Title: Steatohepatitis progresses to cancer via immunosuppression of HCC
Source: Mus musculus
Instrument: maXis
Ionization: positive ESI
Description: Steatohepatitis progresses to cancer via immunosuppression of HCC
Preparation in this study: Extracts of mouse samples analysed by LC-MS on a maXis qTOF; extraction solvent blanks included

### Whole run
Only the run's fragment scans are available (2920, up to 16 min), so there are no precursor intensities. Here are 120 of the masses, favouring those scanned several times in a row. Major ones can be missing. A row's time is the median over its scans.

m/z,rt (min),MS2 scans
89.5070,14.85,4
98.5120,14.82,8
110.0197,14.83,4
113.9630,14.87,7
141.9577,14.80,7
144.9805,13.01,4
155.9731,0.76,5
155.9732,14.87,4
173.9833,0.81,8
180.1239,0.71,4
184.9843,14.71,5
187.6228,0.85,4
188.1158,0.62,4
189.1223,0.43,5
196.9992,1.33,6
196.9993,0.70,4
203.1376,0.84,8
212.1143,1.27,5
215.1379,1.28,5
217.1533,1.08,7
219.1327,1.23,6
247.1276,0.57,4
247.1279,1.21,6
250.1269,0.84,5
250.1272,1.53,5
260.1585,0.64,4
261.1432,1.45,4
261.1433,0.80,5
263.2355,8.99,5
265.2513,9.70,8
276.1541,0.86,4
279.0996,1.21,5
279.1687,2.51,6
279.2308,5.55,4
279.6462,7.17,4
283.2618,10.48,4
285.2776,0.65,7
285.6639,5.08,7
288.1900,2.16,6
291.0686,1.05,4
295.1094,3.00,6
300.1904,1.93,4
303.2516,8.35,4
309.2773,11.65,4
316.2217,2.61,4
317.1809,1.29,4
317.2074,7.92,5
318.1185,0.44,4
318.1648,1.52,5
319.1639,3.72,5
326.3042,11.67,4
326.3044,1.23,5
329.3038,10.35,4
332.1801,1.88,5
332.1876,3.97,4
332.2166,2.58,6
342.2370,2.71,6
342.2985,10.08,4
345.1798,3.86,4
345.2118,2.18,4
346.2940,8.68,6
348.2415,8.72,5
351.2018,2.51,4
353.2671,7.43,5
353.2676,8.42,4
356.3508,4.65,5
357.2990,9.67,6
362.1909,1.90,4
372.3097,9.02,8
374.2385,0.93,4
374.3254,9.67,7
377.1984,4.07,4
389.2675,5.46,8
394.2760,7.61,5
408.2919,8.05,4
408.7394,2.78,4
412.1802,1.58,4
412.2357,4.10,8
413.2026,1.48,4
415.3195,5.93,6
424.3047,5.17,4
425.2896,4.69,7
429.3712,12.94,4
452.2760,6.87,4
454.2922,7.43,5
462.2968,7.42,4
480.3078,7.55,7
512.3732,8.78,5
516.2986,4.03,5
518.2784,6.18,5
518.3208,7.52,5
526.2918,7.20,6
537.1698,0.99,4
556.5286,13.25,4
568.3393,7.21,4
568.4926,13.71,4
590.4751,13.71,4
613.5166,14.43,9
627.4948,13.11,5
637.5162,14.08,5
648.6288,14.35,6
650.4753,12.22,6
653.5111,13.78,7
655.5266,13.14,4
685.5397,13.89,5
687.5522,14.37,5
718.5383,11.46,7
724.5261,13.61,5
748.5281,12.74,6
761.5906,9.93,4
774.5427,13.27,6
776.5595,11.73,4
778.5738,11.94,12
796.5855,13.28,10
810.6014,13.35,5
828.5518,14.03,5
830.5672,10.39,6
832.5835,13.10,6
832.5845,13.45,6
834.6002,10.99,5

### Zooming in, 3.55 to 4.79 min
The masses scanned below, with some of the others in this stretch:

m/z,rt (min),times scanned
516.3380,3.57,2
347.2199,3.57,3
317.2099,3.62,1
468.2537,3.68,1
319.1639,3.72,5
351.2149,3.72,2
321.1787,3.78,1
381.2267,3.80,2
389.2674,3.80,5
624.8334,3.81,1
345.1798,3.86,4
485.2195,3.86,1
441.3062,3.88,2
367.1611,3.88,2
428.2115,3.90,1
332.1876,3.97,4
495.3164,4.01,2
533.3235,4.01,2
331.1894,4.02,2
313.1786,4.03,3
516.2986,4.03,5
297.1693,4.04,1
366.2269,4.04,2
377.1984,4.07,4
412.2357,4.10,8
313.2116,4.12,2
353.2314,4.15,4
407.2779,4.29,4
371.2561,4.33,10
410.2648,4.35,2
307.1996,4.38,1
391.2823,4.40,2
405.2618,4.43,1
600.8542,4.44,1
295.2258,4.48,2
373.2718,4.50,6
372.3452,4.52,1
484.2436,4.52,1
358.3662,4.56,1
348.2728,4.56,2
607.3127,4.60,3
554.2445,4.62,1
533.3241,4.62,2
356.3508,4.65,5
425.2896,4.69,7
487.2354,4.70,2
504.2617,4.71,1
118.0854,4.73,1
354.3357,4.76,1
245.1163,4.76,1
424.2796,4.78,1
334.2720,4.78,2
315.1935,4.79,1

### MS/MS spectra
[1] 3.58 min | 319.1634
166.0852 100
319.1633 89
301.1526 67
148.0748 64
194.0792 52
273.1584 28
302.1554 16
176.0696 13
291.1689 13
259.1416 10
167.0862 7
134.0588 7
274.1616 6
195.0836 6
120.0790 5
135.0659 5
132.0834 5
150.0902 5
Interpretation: C17H23N2O4+; most likely C17H22N2O4 as [M+H]+. No structure assigned.
Peaks:
- m/z 120.0790 C8H10N+
- m/z 134.0588 C8H8NO+
- m/z 135.0659 C5H11O4+
- m/z 148.0748 C9H10NO+
- m/z 150.0902 C9H12NO+
- m/z 166.0852 C9H12NO2+
- m/z 176.0696 C10H10NO2+
- m/z 194.0792 C10H12NO3+
- m/z 259.1416 C15H19N2O2+ (C2H4O2 lost)
- m/z 273.1584 C16H21N2O2+ (CH2O2 lost)
- m/z 291.1689 C16H23N2O3+ (CO lost)
- m/z 301.1526 C17H21N2O3+ (H2O lost)
- m/z 319.1633 C17H23N2O4+ (precursor)

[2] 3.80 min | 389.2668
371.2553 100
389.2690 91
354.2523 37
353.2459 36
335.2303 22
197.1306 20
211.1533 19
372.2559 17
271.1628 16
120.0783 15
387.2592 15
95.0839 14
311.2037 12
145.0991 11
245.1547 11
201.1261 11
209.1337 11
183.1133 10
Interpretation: Composition C24H37O4+; not identified further. Class: Steroids and steroid derivatives.
Peaks:
- m/z 95.0839 C7H11+
- m/z 145.0991 C11H13+
- m/z 197.1306 C15H17+
- m/z 201.1261 C14H17O+
- m/z 245.1547 C16H21O2+
- m/z 353.2459 C24H33O2+ (2 H2O lost)
- m/z 371.2553 C24H35O3+ (H2O lost)
- m/z 389.2690 C24H37O4+ (precursor)

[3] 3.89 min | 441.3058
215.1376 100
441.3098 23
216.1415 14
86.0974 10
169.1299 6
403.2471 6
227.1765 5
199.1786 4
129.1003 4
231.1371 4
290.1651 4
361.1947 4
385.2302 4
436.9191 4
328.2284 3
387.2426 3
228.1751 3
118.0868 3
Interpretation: C22H41N4O5+; most likely C22H40N4O5 as [M+H]+. No structure assigned. Class: Polypeptides.
Peaks:
- m/z 86.0974 C5H12N+
- m/z 199.1786 C11H23N2O+
- m/z 215.1376 C10H19N2O3+
- m/z 441.3098 C22H41N4O5+ (precursor)
Candidates for C22H40N4O5 [M+H]+, with the chance of each:
- CC(C)CC(N)C(=O)NC(CC(C)C)C(=O)N1CCCC1C(=O)NC(C(=O)O)C(C)C (in silico) (5%)
- CCC(C)C(NC(=O)C(N)CC(C)C)C(=O)N1CCCC1C(=O)NC(C(=O)O)C(C)C (in silico) (3%)
- CCC(C)C(N)C(=O)NC(CC(C)C)C(=O)N1CCCC1C(=O)NC(C(=O)O)C(C)C (in silico) (3%)
- not listed (89%)

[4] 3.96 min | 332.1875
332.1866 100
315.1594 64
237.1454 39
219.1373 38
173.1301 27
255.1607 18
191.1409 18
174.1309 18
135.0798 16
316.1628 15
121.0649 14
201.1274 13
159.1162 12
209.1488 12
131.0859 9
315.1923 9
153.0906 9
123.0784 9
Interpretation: Ion formula probably C16H30NO4S+. A better scan would help confirm this.
Peaks:
- m/z 121.0649 C8H9O+
- m/z 123.0784 C8H11O+
- m/z 131.0859 C10H11+
- m/z 135.0798 C9H11O+
- m/z 153.0906 C9H13O2+
- m/z 159.1162 C12H15+
- m/z 173.1301 C13H17+
- m/z 174.1309 C9H20NS+
- m/z 191.1409 C13H19O+
- m/z 201.1274 C14H17O+
- m/z 219.1373 C14H19O2+
- m/z 237.1454 C14H21O3+
- m/z 315.1594 C16H27O4S+ (NH3 lost)
- m/z 332.1866 C16H30NO4S+ (precursor)

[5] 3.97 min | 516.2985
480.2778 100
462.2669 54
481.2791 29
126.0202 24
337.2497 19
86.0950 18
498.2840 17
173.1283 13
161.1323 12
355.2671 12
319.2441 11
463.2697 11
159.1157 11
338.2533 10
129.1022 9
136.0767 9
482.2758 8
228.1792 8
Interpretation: C26H46NO7S+; most likely C26H45NO7S as [M+H]+. No structure assigned. Class: Steroids and steroid derivatives. A better scan would help confirm this.
Peaks:
- m/z 86.0950 C5H12N+
- m/z 126.0202 C2H8NO3S+
- m/z 159.1157 C12H15+
- m/z 161.1323 C12H17+
- m/z 228.1792 C13H26NS+
- m/z 337.2497 C24H33O+
- m/z 338.2533 C16H36NO6+
- m/z 355.2671 C21H39O2S+
- m/z 462.2669 C26H40NO4S+ (3 H2O lost)
- m/z 480.2778 C26H42NO5S+ (2 H2O lost)
- m/z 498.2840 C26H44NO6S+ (H2O lost)
Candidates for C26H45NO7S [M+H]+, with the chance of each:
- taurohyocholic acid, CC(CCC(=O)NCCS(=O)(=O)O)C1CCC2C3C(O)C(O)C4CC(O)CCC4(C)C3CCC12C (13%)
- CC(CCC(=O)NCCS(=O)(=O)O)C1CCC2(O)C3C(O)CC4CC(O)CCC4(C)C3CCC12C (8%)
- CC(CCC(=O)NCCS(=O)(=O)O)C1CCC2C3(O)CCC4CC(O)CCC4(C)C3CC(O)C12C (8%)
- not listed (71%)

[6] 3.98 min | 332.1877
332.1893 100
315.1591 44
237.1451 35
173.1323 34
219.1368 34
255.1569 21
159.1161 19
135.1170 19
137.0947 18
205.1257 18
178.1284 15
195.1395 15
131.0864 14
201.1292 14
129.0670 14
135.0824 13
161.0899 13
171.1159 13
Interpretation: Ion formula probably C16H30NO4S+. A better scan would help confirm this.
Peaks:
- m/z 131.0864 C10H11+
- m/z 135.0824 C6H15OS+
- m/z 135.1170 C10H15+
- m/z 137.0947 C9H13O+
- m/z 159.1161 C12H15+
- m/z 171.1159 C13H15+
- m/z 173.1323 C13H17+
- m/z 201.1292 C11H21OS+
- m/z 205.1257 C10H21O2S+
- m/z 219.1368 C14H19O2+
- m/z 237.1451 C14H21O3+
- m/z 255.1569 C14H23O4+ (C2H7NS lost)
- m/z 315.1591 C16H27O4S+ (NH3 lost)
- m/z 332.1893 C16H30NO4S+ (precursor)

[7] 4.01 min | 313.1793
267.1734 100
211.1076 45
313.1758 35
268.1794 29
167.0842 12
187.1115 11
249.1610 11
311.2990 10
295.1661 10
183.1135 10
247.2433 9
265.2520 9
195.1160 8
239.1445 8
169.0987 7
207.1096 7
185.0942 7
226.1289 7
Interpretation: Composition C20H25O3+; not identified further.
Peaks:
- m/z 167.0842 C13H11+
- m/z 169.0987 C13H13+
- m/z 185.0942 C13H13O+
- m/z 187.1115 C13H15O+
- m/z 195.1160 C15H15+
- m/z 249.1610 C19H21+ (CH2O2 + H2O lost)
- m/z 267.1734 C19H23O+ (CH2O2 lost)
- m/z 295.1661 C20H23O2+ (H2O lost)
- m/z 313.1758 C20H25O3+ (precursor)

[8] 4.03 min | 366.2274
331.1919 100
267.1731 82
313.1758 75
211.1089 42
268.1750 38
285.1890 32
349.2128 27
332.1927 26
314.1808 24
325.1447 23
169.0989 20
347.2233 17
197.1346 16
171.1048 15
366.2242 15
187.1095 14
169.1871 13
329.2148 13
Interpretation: Composition C20H32NO5+; not identified further.
Peaks:
- m/z 169.0989 C13H13+
- m/z 187.1095 C13H15O+
- m/z 267.1731 C19H23O+
- m/z 313.1758 C20H25O3+ (2 H2O + NH3 lost)
- m/z 331.1919 C20H27O4+ (H2O + NH3 lost)
- m/z 366.2242 C20H32NO5+ (precursor)

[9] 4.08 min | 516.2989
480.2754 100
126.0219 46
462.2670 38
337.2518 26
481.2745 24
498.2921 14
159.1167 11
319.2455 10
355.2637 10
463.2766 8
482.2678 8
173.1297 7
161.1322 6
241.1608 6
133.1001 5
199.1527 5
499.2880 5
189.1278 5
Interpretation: Formula C26H45NO7S, ion [M+H]+. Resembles taurohyocholic acid (CC(CCC(=O)NCCS(=O)(=O)O)C1CCC2C3C(O)C(O)C4CC(O)CCC4(C)C3CCC12C) but not peak for peak; possibly an isomer. The isomer Taurocholic acid (CC(CCC(=O)NCCS(=O)(=O)O)C1CCC2C3C(O)CC4CC(O)CCC4(C)C3CC(O)C12C) fits about as well. Compound class: Lipids and lipid-like molecules / Steroids and steroid derivatives.
Peaks:
- m/z 126.0219 C2H8NO3S+
- m/z 462.2670 C26H40NO4S+ (3 H2O lost)
- m/z 480.2754 C26H42NO5S+ (2 H2O lost)

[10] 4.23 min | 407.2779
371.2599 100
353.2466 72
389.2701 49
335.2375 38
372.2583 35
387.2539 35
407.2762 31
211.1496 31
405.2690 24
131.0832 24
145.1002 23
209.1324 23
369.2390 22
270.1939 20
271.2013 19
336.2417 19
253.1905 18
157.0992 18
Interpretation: Composition C24H39O5+; not identified further. Class: Steroids and steroid derivatives.
Peaks:
- m/z 145.1002 C11H13+
- m/z 157.0992 C12H13+
- m/z 209.1324 C16H17+
- m/z 335.2375 C24H31O+
- m/z 353.2466 C24H33O2+ (3 H2O lost)
- m/z 371.2599 C24H35O3+ (2 H2O lost)
- m/z 389.2701 C24H37O4+ (H2O lost)

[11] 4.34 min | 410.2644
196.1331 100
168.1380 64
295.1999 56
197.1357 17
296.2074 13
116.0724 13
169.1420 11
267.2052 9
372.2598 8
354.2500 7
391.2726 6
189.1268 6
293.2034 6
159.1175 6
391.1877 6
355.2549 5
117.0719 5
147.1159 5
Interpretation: C21H36N3O5+; most likely C21H35N3O5 as [M+H]+. No structure assigned. Class: Carboxylic acids and derivatives.
Peaks:
- m/z 147.1159 C11H15+
- m/z 159.1175 C12H15+
- m/z 168.1380 C10H18NO+
- m/z 189.1268 C13H17O+
- m/z 196.1331 C11H18NO2+
- m/z 267.2052 C15H27N2O2+
- m/z 293.2034 C13H29N2O5+
- m/z 295.1999 C16H27N2O3+
- m/z 355.2549 C19H35N2O4+ (C2HNO lost)

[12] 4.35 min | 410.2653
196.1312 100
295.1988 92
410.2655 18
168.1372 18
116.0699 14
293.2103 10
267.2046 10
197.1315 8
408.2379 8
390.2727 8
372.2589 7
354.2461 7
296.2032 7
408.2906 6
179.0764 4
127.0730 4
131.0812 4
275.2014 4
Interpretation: C21H36N3O5+; most likely C21H35N3O5 as [M+H]+. No structure assigned. Class: Carboxylic acids and derivatives.
Peaks:
- m/z 116.0699 C5H10NO2+
- m/z 131.0812 C5H11N2O2+
- m/z 168.1372 C10H18NO+
- m/z 196.1312 C11H18NO2+
- m/z 267.2046 C15H27N2O2+
- m/z 275.2014 C18H27O2+
- m/z 293.2103 C18H29O3+
- m/z 295.1988 C16H27N2O3+
- m/z 410.2655 C21H36N3O5+ (precursor)

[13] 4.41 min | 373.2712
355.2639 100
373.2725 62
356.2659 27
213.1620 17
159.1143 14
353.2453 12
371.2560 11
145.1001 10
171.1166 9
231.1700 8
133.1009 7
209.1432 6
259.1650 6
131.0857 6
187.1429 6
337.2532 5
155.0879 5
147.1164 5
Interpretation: Ion formula probably C24H37O3+. Class: Steroids and steroid derivatives.
Peaks:
- m/z 131.0857 C10H11+
- m/z 133.1009 C10H13+
- m/z 145.1001 C11H13+
- m/z 147.1164 C11H15+
- m/z 171.1166 C13H15+
- m/z 213.1620 C16H21+
- m/z 337.2532 C24H33O+ (2 H2O lost)
- m/z 355.2639 C24H35O2+ (H2O lost)
- m/z 373.2725 C24H37O3+ (precursor)

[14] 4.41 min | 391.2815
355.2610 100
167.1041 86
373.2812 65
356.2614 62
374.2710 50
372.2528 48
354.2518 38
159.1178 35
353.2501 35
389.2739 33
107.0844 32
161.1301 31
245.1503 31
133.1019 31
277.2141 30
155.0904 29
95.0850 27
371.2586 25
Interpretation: Composition C24H39O4+; not identified further. A better scan would help confirm this.

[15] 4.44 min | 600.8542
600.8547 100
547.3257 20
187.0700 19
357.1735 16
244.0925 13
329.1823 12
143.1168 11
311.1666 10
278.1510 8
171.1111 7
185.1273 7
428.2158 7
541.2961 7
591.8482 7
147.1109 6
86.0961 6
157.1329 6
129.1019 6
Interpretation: By mass alone: 147.1109 C6H15N2O2+, 86.0961 C5H12N+.

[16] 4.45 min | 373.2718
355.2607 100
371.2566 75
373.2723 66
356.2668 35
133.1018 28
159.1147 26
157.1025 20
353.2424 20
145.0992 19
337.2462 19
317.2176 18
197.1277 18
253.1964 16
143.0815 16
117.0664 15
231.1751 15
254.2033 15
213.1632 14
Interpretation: Composition C24H37O3+; not identified further. Class: Steroids and steroid derivatives.
Peaks:
- m/z 133.1018 C10H13+
- m/z 145.0992 C11H13+
- m/z 159.1147 C12H15+
- m/z 213.1632 C16H21+
- m/z 231.1751 C16H23O+
- m/z 355.2607 C24H35O2+ (H2O lost)
- m/z 373.2723 C24H37O3+ (precursor)

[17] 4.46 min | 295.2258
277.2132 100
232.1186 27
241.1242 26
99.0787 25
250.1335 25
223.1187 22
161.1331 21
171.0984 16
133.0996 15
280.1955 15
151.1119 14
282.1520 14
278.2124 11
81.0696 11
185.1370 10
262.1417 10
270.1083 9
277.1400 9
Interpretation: Composition C18H31O3+; not identified further.
Peaks:
- m/z 81.0696 C6H9+
- m/z 99.0787 C6H11O+
- m/z 133.0996 C10H13+
- m/z 151.1119 C10H15O+
- m/z 161.1331 C12H17+
- m/z 277.2132 C18H29O2+ (H2O lost)

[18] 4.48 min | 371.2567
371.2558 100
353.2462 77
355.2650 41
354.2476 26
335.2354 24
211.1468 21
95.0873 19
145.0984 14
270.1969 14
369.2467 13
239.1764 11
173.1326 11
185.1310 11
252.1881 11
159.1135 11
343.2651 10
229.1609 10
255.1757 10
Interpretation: Composition C24H35O3+; not identified further.
Peaks:
- m/z 173.1326 C13H17+
- m/z 185.1310 C14H17+
- m/z 211.1468 C16H19+
- m/z 239.1764 C18H23+
- m/z 335.2354 C24H31O+ (2 H2O lost)
- m/z 353.2462 C24H33O2+ (H2O lost)
- m/z 371.2558 C24H35O3+ (precursor)

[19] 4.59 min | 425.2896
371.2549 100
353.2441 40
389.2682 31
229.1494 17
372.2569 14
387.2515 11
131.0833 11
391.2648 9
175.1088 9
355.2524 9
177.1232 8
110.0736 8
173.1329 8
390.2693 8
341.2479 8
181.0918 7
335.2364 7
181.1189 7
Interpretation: Composition C24H41O6+; not identified further. Class: Steroids and steroid derivatives.
Peaks:
- m/z 173.1329 C13H17+
- m/z 335.2364 C24H31O+
- m/z 341.2479 C23H33O2+
- m/z 353.2441 C24H33O2+
- m/z 371.2549 C24H35O3+ (3 H2O lost)
- m/z 389.2682 C24H37O4+ (2 H2O lost)

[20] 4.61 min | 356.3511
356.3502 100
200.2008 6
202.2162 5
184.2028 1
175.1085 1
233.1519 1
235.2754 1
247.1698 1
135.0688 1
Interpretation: Composition C22H46NO2+; not identified further.
Peaks:
- m/z 200.2008 C12H26NO+
- m/z 202.2162 C12H28NO+
- m/z 356.3502 C22H46NO2+ (precursor)

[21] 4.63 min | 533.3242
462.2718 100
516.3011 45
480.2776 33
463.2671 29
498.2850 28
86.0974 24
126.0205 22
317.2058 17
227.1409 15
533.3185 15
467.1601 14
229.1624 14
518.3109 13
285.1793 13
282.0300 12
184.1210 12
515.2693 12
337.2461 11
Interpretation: Taurocholic acid, CC(CCC(=O)NCCS(=O)(=O)O)C1CCC2C3C(O)CC4CC(O)CCC4(C)C3CC(O)C12C or a close isomer (C26H45NO7S, [M+NH4]+).
Peaks:
- m/z 86.0974 C5H12N+
- m/z 126.0205 C2H8NO3S+
- m/z 227.1409 C16H19O+
- m/z 229.1624 C13H25OS+
- m/z 285.1793 C14H25N2O4+
- m/z 317.2058 C15H29N2O5+
- m/z 337.2461 C19H33N2O3+
- m/z 463.2671 C23H43O7S+ (C3H6N2 lost)
- m/z 480.2776 C26H42NO5S+ (2 H2O + NH3 lost)
- m/z 498.2850 C26H44NO6S+ (H2O + NH3 lost)
- m/z 516.3011 C26H46NO7S+ (NH3 lost)
- m/z 533.3185 C26H49N2O7S+ (precursor)
Candidates for C26H45NO7S [M+NH4]+, with the chance of each:
- Taurocholic acid, CC(CCC(=O)NCCS(=O)(=O)O)C1CCC2C3C(O)CC4CC(O)CCC4(C)C3CC(O)C12C (46%)
- CC(CCC(=O)NCCS(=O)(=O)O)C1CCC2C3(O)CCC4CC(O)CCC4(C)C3CC(O)C12C (22%)
- CC(CCC(=O)NCCS(=O)(=O)O)C1CCC2C3CC(O)C4CC(O)CCC4(C)C3CC(O)C12C (6%)
- CC1CC(O)CC2CC(O)C3C(CC(O)C4(C)C(C(C)CCC(=O)NCCS(=O)(=O)O)CCC34)C12 (4%)
- taurohyocholic acid, CC(CCC(=O)NCCS(=O)(=O)O)C1CCC2C3C(O)C(O)C4CC(O)CCC4(C)C3CCC12C (3%)
- not listed (19%)

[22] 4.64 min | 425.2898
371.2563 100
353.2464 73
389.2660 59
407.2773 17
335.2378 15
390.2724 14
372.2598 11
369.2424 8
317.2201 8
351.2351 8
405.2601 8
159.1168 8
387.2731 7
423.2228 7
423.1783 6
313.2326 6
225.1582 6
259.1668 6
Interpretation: C24H41O6+; most likely C24H40O6 as [M+H]+. No structure assigned. Class: Steroids and steroid derivatives.
Peaks:
- m/z 159.1168 C12H15+
- m/z 335.2378 C24H31O+
- m/z 353.2464 C24H33O2+
- m/z 371.2563 C24H35O3+ (3 H2O lost)
- m/z 387.2731 C21H39O6+ (C3H2 lost)
- m/z 389.2660 C24H37O4+ (2 H2O lost)
- m/z 407.2773 C24H39O5+ (H2O lost)

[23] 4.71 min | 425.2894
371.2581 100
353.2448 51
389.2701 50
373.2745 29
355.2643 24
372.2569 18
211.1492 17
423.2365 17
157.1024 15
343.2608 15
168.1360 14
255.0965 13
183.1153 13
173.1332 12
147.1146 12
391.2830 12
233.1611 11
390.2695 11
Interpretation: C24H41O6+; most likely C24H40O6 as [M+H]+. No structure assigned. Class: Steroids and steroid derivatives.
Peaks:
- m/z 147.1146 C11H15+
- m/z 173.1332 C13H17+
- m/z 183.1153 C14H15+
- m/z 343.2608 C23H35O2+
- m/z 353.2448 C24H33O2+
- m/z 371.2581 C24H35O3+ (3 H2O lost)
- m/z 389.2701 C24H37O4+ (2 H2O lost)
Candidates for C24H40O6 [M+H]+, with the chance of each:
- CC(CCC(=O)O)C1CCC2C3C(O)C(O)C4CC(O)CCC4(C)C3CC(O)C12C (17%)
- CC(CCC(=O)O)C1CCC2C3C(O)C(O)C4CC(O)C(O)CC4(C)C3CCC12C (7%)
- CC(CCC(=O)OO)C1CCC2C3C(O)CC4CC(O)CCC4(C)C3CC(O)C12C (5%)
- 2b-Hydroxycholate, CC(CCC(=O)O)C1CCC2C3C(O)CC4CC(O)C(O)CC4(C)C3CC(O)C12C (4%)
- not listed (67%)

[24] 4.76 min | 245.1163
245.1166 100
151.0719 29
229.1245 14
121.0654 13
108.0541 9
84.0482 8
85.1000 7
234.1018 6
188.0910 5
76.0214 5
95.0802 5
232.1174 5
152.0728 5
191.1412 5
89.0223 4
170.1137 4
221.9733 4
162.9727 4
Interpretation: By mass alone: 89.0223 C3H5O3+.

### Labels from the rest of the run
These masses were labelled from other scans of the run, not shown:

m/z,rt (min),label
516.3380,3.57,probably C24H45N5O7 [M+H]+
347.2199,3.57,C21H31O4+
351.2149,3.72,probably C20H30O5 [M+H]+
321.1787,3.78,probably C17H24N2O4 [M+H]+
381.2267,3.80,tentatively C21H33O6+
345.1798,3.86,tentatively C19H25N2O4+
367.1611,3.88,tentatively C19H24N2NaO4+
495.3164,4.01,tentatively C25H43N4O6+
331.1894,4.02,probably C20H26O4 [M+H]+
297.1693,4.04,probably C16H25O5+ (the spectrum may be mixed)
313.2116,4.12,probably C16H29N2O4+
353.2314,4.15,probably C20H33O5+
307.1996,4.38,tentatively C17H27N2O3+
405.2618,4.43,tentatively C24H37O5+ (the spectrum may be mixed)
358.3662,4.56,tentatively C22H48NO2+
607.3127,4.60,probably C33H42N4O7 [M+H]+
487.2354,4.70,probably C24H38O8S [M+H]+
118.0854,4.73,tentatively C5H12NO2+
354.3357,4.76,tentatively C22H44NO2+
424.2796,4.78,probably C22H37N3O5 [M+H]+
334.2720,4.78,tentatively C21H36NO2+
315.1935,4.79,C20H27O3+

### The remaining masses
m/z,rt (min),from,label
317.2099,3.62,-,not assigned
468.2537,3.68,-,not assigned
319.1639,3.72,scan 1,probably C17H22N2O4 [M+H]+
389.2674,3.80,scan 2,C24H37O4+
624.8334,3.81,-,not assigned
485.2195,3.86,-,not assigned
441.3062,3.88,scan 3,probably C22H40N4O5 [M+H]+
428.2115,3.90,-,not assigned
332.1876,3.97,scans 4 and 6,tentatively C16H30NO4S+
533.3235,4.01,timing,probably [M+NH4]+ of the molecule that gives 516.2986 (tentatively taurohyocholic acid or an isomer)
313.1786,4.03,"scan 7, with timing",probably [M+H-H2O]+ of the molecule that gives 331.1894 (C20H26O4)
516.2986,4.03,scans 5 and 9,"tentatively taurohyocholic acid or an isomer, C26H45NO7S [M+H]+"
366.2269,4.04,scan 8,C20H32NO5+
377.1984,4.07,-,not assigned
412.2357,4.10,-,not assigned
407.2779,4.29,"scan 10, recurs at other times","C24H39O5+ (perhaps background, or a peak's tail)"
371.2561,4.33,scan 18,C24H35O3+
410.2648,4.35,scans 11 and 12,probably C21H35N3O5 [M+H]+
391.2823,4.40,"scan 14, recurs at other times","probably C24H39O4+ (perhaps background, or a peak's tail)"
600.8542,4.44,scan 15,not assigned
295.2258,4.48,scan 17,C18H31O3+
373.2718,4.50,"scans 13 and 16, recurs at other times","tentatively C24H37O3+ (perhaps background, or a peak's tail)"
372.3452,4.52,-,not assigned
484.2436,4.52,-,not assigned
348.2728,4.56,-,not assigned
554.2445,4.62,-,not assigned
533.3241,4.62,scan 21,"Taurocholic acid or an isomer, C26H45NO7S [M+NH4]+"
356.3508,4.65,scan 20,C22H46NO2+
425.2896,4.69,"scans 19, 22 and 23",probably C24H40O6 [M+H]+
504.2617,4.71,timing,probably [M+NH4]+ of the molecule that gives 487.2354 (C24H38O8S)
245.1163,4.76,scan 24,not assigned

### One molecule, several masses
- At 4.02 min, 2 masses probably come from one molecule, C20H26O4: 331.1894 [M+H]+ and 313.1786 [M+H-H2O]+.
- At 4.03 min, 2 masses probably come from one molecule, tentatively taurohyocholic acid or an isomer (C26H45NO7S): 516.2986 [M+H]+ and 533.3235 [M+NH4]+.
- At 4.70 min, 2 masses probably come from one molecule, C24H38O8S: 487.2354 [M+H]+ and 504.2617 [M+NH4]+.